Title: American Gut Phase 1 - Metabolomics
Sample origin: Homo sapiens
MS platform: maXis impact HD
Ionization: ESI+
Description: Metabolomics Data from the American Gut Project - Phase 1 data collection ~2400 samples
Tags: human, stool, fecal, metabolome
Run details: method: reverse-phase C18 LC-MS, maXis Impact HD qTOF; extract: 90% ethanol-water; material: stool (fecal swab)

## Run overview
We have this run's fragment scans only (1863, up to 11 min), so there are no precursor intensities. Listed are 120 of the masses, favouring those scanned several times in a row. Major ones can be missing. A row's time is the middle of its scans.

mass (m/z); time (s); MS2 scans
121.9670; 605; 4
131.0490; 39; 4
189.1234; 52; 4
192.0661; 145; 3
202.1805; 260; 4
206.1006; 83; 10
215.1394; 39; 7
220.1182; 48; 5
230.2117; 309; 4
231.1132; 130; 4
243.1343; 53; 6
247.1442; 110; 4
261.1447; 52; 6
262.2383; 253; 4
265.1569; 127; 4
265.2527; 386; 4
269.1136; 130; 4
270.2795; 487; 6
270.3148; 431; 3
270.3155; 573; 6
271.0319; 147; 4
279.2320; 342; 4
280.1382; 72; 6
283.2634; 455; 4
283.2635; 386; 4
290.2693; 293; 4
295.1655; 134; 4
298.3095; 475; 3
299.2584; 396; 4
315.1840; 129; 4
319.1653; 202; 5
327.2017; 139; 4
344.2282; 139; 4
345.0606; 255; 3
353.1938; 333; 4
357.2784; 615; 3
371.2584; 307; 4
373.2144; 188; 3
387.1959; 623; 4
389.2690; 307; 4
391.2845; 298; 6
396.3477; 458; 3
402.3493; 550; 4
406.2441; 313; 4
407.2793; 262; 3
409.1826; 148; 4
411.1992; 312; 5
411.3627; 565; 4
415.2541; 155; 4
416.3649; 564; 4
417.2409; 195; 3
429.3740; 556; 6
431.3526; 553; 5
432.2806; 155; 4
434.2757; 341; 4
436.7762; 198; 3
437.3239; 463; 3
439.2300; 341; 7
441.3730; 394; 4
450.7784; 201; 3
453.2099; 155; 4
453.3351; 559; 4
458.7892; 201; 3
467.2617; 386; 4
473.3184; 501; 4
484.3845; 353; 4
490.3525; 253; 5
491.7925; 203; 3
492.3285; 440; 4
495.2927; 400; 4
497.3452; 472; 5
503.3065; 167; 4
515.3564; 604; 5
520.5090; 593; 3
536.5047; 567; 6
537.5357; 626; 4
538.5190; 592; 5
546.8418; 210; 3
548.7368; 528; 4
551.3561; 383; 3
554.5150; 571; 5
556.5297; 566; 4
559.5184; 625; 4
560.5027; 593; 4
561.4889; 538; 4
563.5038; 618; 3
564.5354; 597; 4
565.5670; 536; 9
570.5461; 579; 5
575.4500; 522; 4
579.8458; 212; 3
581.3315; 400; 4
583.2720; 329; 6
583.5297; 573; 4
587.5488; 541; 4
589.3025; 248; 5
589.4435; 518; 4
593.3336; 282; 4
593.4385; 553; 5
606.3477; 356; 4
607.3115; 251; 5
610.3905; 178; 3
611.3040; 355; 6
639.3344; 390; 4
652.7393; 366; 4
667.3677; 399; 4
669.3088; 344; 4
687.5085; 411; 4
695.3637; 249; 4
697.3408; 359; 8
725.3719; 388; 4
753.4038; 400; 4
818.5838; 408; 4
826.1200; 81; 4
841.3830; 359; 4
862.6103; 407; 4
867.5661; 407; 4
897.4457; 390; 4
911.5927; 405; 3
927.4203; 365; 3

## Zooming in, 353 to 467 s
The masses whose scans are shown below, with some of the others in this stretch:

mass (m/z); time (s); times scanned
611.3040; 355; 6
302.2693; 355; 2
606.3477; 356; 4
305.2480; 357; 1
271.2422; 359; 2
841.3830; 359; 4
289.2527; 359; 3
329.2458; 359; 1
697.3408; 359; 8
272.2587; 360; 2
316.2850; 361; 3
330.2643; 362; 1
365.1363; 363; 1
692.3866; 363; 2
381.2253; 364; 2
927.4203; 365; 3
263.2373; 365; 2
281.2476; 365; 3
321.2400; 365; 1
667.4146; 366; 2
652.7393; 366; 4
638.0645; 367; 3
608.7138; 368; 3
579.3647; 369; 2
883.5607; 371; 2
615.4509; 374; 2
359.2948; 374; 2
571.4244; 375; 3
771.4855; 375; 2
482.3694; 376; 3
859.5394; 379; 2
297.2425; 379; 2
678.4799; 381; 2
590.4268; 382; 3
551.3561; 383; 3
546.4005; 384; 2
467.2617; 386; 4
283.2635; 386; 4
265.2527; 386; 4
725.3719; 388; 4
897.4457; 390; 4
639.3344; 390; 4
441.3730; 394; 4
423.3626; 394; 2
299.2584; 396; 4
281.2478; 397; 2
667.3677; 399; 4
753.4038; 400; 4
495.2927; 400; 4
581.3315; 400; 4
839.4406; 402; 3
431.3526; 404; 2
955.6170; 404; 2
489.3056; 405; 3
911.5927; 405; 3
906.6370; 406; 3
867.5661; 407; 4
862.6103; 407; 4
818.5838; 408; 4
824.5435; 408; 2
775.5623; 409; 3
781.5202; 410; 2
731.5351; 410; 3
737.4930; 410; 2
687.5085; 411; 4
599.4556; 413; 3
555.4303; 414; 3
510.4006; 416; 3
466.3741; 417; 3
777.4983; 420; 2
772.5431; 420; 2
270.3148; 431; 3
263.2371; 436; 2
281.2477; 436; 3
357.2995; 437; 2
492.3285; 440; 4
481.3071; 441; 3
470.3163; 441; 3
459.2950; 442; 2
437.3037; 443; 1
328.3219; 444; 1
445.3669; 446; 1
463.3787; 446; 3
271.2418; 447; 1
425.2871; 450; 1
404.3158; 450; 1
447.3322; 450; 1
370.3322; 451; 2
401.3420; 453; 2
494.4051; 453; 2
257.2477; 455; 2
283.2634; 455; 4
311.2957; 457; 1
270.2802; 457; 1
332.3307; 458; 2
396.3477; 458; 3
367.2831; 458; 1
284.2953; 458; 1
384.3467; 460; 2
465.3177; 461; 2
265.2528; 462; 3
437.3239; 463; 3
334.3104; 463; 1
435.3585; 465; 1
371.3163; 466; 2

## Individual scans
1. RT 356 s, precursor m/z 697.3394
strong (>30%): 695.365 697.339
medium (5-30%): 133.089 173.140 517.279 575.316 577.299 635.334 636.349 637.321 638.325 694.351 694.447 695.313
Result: Ion formula probably C33H54NaO14+. A better scan would help confirm this.

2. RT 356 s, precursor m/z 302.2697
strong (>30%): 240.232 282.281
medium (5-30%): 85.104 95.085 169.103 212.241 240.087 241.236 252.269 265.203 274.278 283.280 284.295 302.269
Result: The ion is C17H36NO3+. A better scan would help confirm this.

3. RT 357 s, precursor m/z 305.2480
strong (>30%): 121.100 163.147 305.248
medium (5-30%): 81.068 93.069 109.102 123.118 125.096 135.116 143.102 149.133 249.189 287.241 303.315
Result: The ion is C20H33O2+.

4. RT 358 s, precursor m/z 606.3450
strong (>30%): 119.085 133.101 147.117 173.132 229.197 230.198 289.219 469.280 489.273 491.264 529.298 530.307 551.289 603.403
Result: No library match. Formula: undetermined. Low-mass fragments fit 173.132 C13H17+, 147.117 C11H15+, 133.101 C10H13+.

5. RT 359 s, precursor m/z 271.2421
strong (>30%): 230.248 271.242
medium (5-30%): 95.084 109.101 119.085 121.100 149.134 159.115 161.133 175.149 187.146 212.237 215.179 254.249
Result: The ion is C20H31+. A better scan would help confirm this. Much of the strong signal is not assigned to this ion.

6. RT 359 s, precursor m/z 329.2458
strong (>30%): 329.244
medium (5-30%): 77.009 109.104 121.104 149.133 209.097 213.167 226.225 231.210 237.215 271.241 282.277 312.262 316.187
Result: Ion formula probably C20H34NaO2+. A better scan would help confirm this.

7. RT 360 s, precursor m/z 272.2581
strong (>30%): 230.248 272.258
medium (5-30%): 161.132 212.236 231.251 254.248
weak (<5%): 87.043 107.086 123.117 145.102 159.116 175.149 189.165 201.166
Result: The ion is C16H34NO2+. A better scan would help confirm this. Estimated probability 0.96.
Peak formulas, by exact mass: m/z 230.248 C14H32NO+ (C2H2O lost); m/z 254.248 C16H32NO+ (H2O lost); m/z 272.258 C16H34NO2+ (precursor)

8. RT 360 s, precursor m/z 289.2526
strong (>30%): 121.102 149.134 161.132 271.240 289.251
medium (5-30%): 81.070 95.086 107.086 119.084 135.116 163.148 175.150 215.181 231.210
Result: The ion is C20H33O+. A better scan would help confirm this. Estimated probability 0.98.
Peak formulas, by exact mass: m/z 81.070 C6H9+; m/z 95.086 C7H11+; m/z 107.086 C8H11+; m/z 121.102 C9H13+; m/z 135.116 C10H15+; m/z 161.132 C12H17+; m/z 163.148 C12H19+; m/z 231.210 C17H27+ (C3H6O lost); m/z 289.251 C20H33O+ (precursor)

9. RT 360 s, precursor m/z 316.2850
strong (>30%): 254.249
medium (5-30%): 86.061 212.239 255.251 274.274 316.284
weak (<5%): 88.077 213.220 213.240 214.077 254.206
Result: The ion is C18H38NO3+. A better scan would help confirm this.

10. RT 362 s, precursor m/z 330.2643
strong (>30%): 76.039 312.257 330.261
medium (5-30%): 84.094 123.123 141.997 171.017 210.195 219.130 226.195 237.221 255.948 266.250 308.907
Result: [M+H]+ of C18H35NO4; a weak lead is 3-hydroxyhexadecanoyl glycine, CCCCCCCCCCCCCC(O)CC(=O)NCC(=O)O or something close to it.

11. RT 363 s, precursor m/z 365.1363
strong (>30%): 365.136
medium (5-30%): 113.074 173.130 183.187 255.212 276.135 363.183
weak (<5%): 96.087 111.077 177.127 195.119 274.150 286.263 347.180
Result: Ion formula probably C20H22NaO5+. A better scan would help confirm this.

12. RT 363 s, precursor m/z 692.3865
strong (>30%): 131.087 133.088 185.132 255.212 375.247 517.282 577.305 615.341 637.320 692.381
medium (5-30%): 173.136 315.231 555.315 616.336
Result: Ion formula probably C33H58NO14+. A better scan would help confirm this.

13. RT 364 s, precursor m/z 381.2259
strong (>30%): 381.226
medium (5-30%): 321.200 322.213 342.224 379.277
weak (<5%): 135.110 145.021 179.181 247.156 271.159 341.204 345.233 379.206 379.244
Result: Ion formula probably C19H34NaO6+. A better scan would help confirm this.

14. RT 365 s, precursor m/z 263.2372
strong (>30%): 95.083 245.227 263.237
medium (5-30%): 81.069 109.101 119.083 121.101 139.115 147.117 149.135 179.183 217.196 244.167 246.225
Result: The ion is C18H31O+.

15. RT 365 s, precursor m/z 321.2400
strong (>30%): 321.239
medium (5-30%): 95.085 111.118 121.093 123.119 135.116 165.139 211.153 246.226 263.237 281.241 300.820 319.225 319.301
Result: Ion formula probably C18H34NaO3+. A better scan would help confirm this.

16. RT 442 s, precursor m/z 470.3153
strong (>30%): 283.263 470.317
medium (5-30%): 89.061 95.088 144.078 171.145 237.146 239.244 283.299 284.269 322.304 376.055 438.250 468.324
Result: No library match. Formula: undetermined.

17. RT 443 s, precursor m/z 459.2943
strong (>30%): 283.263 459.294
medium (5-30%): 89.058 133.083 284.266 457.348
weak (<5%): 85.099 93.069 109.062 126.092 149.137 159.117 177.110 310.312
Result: Ion formula probably C24H43O8+. A better scan would help confirm this.

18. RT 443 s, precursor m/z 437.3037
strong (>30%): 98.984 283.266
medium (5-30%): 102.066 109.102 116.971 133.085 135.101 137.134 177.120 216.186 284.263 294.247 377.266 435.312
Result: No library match. Formula: undetermined. Low-mass fragments fit 135.101 C6H15O3+, 102.066 C3H8N3O+.

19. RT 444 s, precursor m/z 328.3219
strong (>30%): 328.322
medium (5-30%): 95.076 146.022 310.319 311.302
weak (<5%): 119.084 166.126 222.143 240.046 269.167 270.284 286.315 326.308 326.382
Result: The ion is C20H42NO2+. A better scan would help confirm this.

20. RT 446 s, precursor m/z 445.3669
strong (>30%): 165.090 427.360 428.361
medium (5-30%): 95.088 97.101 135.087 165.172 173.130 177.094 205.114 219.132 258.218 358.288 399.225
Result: The ion is C29H49O3+. A better scan would help confirm this.

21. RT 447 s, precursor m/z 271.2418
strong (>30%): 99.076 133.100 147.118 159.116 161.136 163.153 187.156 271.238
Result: Ion formula probably C20H31+. Possibly formed in the source.

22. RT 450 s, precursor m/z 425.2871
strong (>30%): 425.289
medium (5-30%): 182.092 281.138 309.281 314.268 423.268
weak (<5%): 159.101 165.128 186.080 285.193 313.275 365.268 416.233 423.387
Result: Ion formula probably C22H42NaO6+. A better scan would help confirm this.

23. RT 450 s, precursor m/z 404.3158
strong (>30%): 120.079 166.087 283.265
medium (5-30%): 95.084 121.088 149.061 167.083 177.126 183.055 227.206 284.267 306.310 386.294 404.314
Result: The ion is C25H42NO3+. A better scan would help confirm this.

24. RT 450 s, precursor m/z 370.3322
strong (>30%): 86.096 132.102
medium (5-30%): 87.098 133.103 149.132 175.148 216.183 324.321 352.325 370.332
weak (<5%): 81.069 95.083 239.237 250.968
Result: The ion is C22H44NO3+. A better scan would help confirm this. Estimated probability 0.98.
Peak formulas, by exact mass: m/z 81.069 C6H9+; m/z 86.096 C5H12N+; m/z 132.102 C6H14NO2+; m/z 149.132 C11H17+; m/z 175.148 C13H19+; m/z 239.237 C16H31O+; m/z 370.332 C22H44NO3+ (precursor)

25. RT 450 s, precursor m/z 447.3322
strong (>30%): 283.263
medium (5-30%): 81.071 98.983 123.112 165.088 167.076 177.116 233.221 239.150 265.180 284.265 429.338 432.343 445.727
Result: Ion formula probably C24H47O7+. A better scan would help confirm this. Estimated probability 0.82.
Peak formulas, by exact mass: m/z 283.263 C18H35O2+
Possible structures for C24H46O7 [M+H]+ (probability): 11% CCCCCCCCCCCCCCCC(=O)OCCOCC(O)C1OCC(O)C1O; 5% 2-[2-[2-(2-hexadecanoyloxyethoxy)ethoxy]ethoxy]acetic acid, CCCCCCCCCCCCCCCC(=O)OCCOCCOCCOCC(=O)O; 3% CCCCCCC(O)CCCCCCCCCCC(=O)OC(CO)C1OCC(O)C1O; 81% other

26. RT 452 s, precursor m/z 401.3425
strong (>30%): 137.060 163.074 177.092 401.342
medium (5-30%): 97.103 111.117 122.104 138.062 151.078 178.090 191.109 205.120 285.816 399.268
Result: The ion is C27H45O2+. A better scan would help confirm this. Estimated probability 0.92.
Peak formulas, by exact mass: m/z 111.117 C8H15+; m/z 137.060 C8H9O2+; m/z 163.074 C10H11O2+; m/z 401.342 C27H45O2+ (precursor)
Possible structures for C27H44O2 [M+H]+ (probability): 26% CC(C)=CCCC(C)CCCC(C)CCCC1(C)CCc2cc(O)cc(C)c2O1; 9% Cc1cc(O)cc2c1OC(C)(C=CCC(C)CCCC(C)CCCC(C)C)CC2; 8% CC(=CCCC(C)CCCC1(C)CCc2cc(O)cc(C)c2O1)CCCC(C)C; 7% CC(=CCCC1(C)CCc2cc(O)cc(C)c2O1)CCCC(C)CCCC(C)C; 50% other

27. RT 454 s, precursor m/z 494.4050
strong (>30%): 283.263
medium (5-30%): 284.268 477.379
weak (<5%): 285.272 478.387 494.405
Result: The ion is C26H56NO7+. Much of the strong signal is not assigned to this ion.

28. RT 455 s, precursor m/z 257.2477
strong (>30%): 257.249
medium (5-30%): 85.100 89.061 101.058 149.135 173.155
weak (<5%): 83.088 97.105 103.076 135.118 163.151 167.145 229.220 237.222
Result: The ion is C16H33O2+.

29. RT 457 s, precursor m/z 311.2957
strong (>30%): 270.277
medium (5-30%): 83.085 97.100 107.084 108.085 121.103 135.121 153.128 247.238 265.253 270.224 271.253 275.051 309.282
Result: The ion is C20H39O2+. A better scan would help confirm this. Much of the strong signal is not assigned to this ion.

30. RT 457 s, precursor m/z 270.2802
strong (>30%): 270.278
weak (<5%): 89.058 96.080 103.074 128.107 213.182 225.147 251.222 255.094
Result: Ion formula probably C17H36NO+. A better scan would help confirm this.

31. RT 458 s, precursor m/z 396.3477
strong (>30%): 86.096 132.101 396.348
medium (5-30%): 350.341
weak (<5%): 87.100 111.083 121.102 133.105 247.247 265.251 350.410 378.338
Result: A weak lead: FA 18:1 amide of leucine, C24H45NO3, [M+H]+. A better scan would help confirm this. Estimated probability 0.54.
Peak formulas, by exact mass: m/z 86.096 C5H12N+; m/z 132.101 C6H14NO2+; m/z 350.341 C23H44NO+ (CH2O2 lost); m/z 396.348 C24H46NO3+ (precursor)

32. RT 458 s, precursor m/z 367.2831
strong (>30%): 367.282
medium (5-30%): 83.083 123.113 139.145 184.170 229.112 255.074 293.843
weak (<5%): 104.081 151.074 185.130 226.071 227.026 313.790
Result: Ion formula probably C20H40NaO4+. A better scan would help confirm this.

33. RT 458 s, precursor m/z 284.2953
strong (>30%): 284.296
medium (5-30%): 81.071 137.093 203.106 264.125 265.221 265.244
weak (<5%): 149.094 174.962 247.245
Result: The ion is C18H38NO+. A better scan would help confirm this.

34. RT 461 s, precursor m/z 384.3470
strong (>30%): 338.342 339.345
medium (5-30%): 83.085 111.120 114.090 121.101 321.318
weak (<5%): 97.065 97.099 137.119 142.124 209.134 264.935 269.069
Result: The ion is C23H46NO3+.

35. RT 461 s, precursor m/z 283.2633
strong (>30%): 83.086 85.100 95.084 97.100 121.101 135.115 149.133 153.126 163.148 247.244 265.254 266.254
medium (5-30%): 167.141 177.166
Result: The ion is C18H35O2+. A better scan would help confirm this.

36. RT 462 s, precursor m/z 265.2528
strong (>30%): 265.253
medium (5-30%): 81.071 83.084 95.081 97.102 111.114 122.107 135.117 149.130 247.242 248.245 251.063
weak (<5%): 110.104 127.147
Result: The ion is C18H33O+. A better scan would help confirm this.

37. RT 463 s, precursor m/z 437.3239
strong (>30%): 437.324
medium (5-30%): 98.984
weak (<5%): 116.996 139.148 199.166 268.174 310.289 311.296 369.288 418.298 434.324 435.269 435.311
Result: Ion formula probably C24H46NaO5+. This ion alone may not settle the call. Estimated probability 0.71.
Peak formulas, by exact mass: m/z 139.148 C10H19+; m/z 437.324 C24H46NaO5+ (precursor)

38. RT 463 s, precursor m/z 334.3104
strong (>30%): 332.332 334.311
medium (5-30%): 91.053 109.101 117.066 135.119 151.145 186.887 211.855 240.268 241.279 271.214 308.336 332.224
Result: The ion is C22H40NO+. A better scan would help confirm this.

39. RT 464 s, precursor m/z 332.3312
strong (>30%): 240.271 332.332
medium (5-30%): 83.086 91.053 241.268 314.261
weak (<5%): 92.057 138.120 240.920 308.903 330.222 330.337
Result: The ion is C23H42N+. A better scan would help confirm this.

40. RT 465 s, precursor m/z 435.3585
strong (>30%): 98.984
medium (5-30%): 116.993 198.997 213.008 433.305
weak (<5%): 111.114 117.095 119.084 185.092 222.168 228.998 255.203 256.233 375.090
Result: [M+H]+ of C24H51O4P; best candidate, uncertain: Tris(2-ethylhexyl)phosphate, CCCCC(CC)COP(=O)(OCC(CC)CCCC)OCC(CC)CCCC. Estimated probability 0.52. Likely class: Organic phosphoric acids and derivatives. A better scan would help confirm this.
Peak formulas, by exact mass: m/z 98.984 H4O4P+
Possible structures for C24H51O4P [M+H]+ (probability): 52% Tris(2-ethylhexyl)phosphate, CCCCC(CC)COP(=O)(OCC(CC)CCCC)OCC(CC)CCCC; 12% trioctyl phosphate, CCCCCCCCOP(=O)(OCCCCCCCC)OCCCCCCCC; 5% tris(6-methylheptan-2-yl) phosphate, CC(C)CCCC(C)OP(=O)(OC(C)CCCC(C)C)OC(C)CCCC(C)C; 4% trioctan-4-yl phosphate, CCCCC(CCC)OP(=O)(OC(CCC)CCCC)OC(CCC)CCCC; 4% tris(5-methylheptyl) phosphate, CCC(C)CCCCOP(=O)(OCCCCC(C)CC)OCCCCC(C)CC; 23% other

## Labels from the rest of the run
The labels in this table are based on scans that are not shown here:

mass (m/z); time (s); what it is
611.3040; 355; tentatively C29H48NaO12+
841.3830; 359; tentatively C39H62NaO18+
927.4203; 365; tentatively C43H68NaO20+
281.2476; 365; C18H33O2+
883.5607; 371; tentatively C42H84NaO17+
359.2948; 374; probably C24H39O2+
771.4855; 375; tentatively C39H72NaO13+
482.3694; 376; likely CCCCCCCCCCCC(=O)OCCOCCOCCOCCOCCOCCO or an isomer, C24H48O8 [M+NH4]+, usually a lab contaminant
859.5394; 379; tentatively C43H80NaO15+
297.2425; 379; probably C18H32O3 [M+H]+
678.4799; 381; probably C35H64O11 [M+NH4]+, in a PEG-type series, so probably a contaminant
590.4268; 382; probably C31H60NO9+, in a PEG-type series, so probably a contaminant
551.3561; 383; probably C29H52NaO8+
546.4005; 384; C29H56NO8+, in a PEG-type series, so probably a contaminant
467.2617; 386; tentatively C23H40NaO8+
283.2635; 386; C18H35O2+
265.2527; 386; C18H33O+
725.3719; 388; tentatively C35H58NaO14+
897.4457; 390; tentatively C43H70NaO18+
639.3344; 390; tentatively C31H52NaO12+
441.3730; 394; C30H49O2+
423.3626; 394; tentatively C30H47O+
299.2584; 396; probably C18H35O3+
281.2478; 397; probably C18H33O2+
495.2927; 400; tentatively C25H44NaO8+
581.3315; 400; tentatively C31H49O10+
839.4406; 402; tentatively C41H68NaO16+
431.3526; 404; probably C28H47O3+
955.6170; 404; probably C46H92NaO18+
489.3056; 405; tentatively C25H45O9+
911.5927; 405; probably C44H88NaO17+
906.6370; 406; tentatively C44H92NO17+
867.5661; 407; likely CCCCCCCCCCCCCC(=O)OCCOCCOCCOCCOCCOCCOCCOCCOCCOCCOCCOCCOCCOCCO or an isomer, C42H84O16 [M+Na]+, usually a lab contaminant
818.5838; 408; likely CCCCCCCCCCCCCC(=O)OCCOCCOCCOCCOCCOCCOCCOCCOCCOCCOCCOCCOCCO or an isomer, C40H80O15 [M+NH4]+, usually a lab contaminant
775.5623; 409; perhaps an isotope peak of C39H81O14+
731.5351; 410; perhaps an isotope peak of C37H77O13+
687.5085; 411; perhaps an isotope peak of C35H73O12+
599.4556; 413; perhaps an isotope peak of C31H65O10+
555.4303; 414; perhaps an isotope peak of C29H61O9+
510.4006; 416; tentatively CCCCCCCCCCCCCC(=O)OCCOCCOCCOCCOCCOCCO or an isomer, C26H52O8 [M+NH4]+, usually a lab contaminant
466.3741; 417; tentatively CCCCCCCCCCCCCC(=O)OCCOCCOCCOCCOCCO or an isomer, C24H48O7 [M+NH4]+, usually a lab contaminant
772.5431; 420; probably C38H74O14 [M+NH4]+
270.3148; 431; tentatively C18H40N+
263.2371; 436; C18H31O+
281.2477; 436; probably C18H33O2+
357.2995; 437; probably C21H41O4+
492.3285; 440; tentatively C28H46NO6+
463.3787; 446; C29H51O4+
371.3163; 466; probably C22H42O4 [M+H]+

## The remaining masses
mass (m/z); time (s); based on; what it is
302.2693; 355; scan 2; probably C17H36NO3+
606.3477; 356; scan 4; unknown
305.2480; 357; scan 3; probably C20H33O2+
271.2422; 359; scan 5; probably C20H31+ (the spectrum may be mixed)
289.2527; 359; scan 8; probably C20H33O+
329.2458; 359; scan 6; tentatively C20H34NaO2+
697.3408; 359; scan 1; tentatively C33H54NaO14+
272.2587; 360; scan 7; probably C16H34NO2+
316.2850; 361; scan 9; probably C18H38NO3+
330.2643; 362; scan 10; tentatively 3-hydroxyhexadecanoyl glycine or an isomer, C18H35NO4 [M+H]+
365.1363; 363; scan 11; tentatively C20H22NaO5+
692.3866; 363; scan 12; tentatively C33H58NO14+
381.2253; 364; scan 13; tentatively C19H34NaO6+
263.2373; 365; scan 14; probably C18H31O+
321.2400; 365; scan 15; tentatively C18H34NaO3+
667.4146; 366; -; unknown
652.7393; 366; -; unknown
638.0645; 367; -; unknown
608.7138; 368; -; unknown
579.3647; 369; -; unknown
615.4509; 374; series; likely a PEG-type polymer or detergent, in a series with steps of C2H4O
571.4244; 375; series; likely a PEG-type polymer or detergent, in a series with steps of C2H4O
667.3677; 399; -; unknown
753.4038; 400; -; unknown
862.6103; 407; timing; probably [M+NH4]+ of the molecule that gives 867.5661 (C42H84O16), usually a lab contaminant
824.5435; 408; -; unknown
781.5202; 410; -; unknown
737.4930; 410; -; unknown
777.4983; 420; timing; probably [M+Na]+ of the molecule that gives 772.5431 (C38H74O14)
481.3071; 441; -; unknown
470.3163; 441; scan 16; unknown
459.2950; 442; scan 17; tentatively C24H43O8+
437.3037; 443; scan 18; unknown
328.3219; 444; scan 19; probably C20H42NO2+
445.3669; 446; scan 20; probably C29H49O3+
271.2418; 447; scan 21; tentatively C20H31+
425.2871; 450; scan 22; tentatively C22H42NaO6+
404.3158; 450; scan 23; probably C25H42NO3+
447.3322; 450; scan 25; tentatively C24H47O7+
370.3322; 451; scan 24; probably C22H44NO3+
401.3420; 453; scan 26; probably C27H45O2+
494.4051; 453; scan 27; probably C26H56NO7+ (the spectrum may be mixed)
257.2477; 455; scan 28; probably C16H33O2+
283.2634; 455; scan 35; probably C18H35O2+
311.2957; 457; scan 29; probably C20H39O2+ (the spectrum may be mixed)
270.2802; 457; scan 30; tentatively C17H36NO+
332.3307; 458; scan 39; probably C23H42N+
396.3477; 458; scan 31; tentatively FA 18:1 amide of leucine, C24H45NO3 [M+H]+
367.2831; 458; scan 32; tentatively C20H40NaO4+
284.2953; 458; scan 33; probably C18H38NO+
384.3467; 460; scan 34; probably C23H46NO3+
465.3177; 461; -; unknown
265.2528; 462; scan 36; probably C18H33O+
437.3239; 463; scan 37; tentatively C24H46NaO5+
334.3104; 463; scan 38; probably C22H40NO+
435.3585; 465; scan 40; tentatively Tris(2-ethylhexyl)phosphate, C24H51O4P [M+H]+, usually a lab contaminant

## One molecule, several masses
- At 407 s, 2 masses probably come from one molecule, likely CCCCCCCCCCCCCC(=O)OCCOCCOCCOCCOCCOCCOCCOCCOCCOCCOCCOCCOCCOCCO or an isomer (C42H84O16), usually a lab contaminant: 867.5661 [M+Na]+ and 862.6103 [M+NH4]+.
- At 420 s, 2 masses probably come from one molecule, C38H74O14: 772.5431 [M+NH4]+ and 777.4983 [M+Na]+.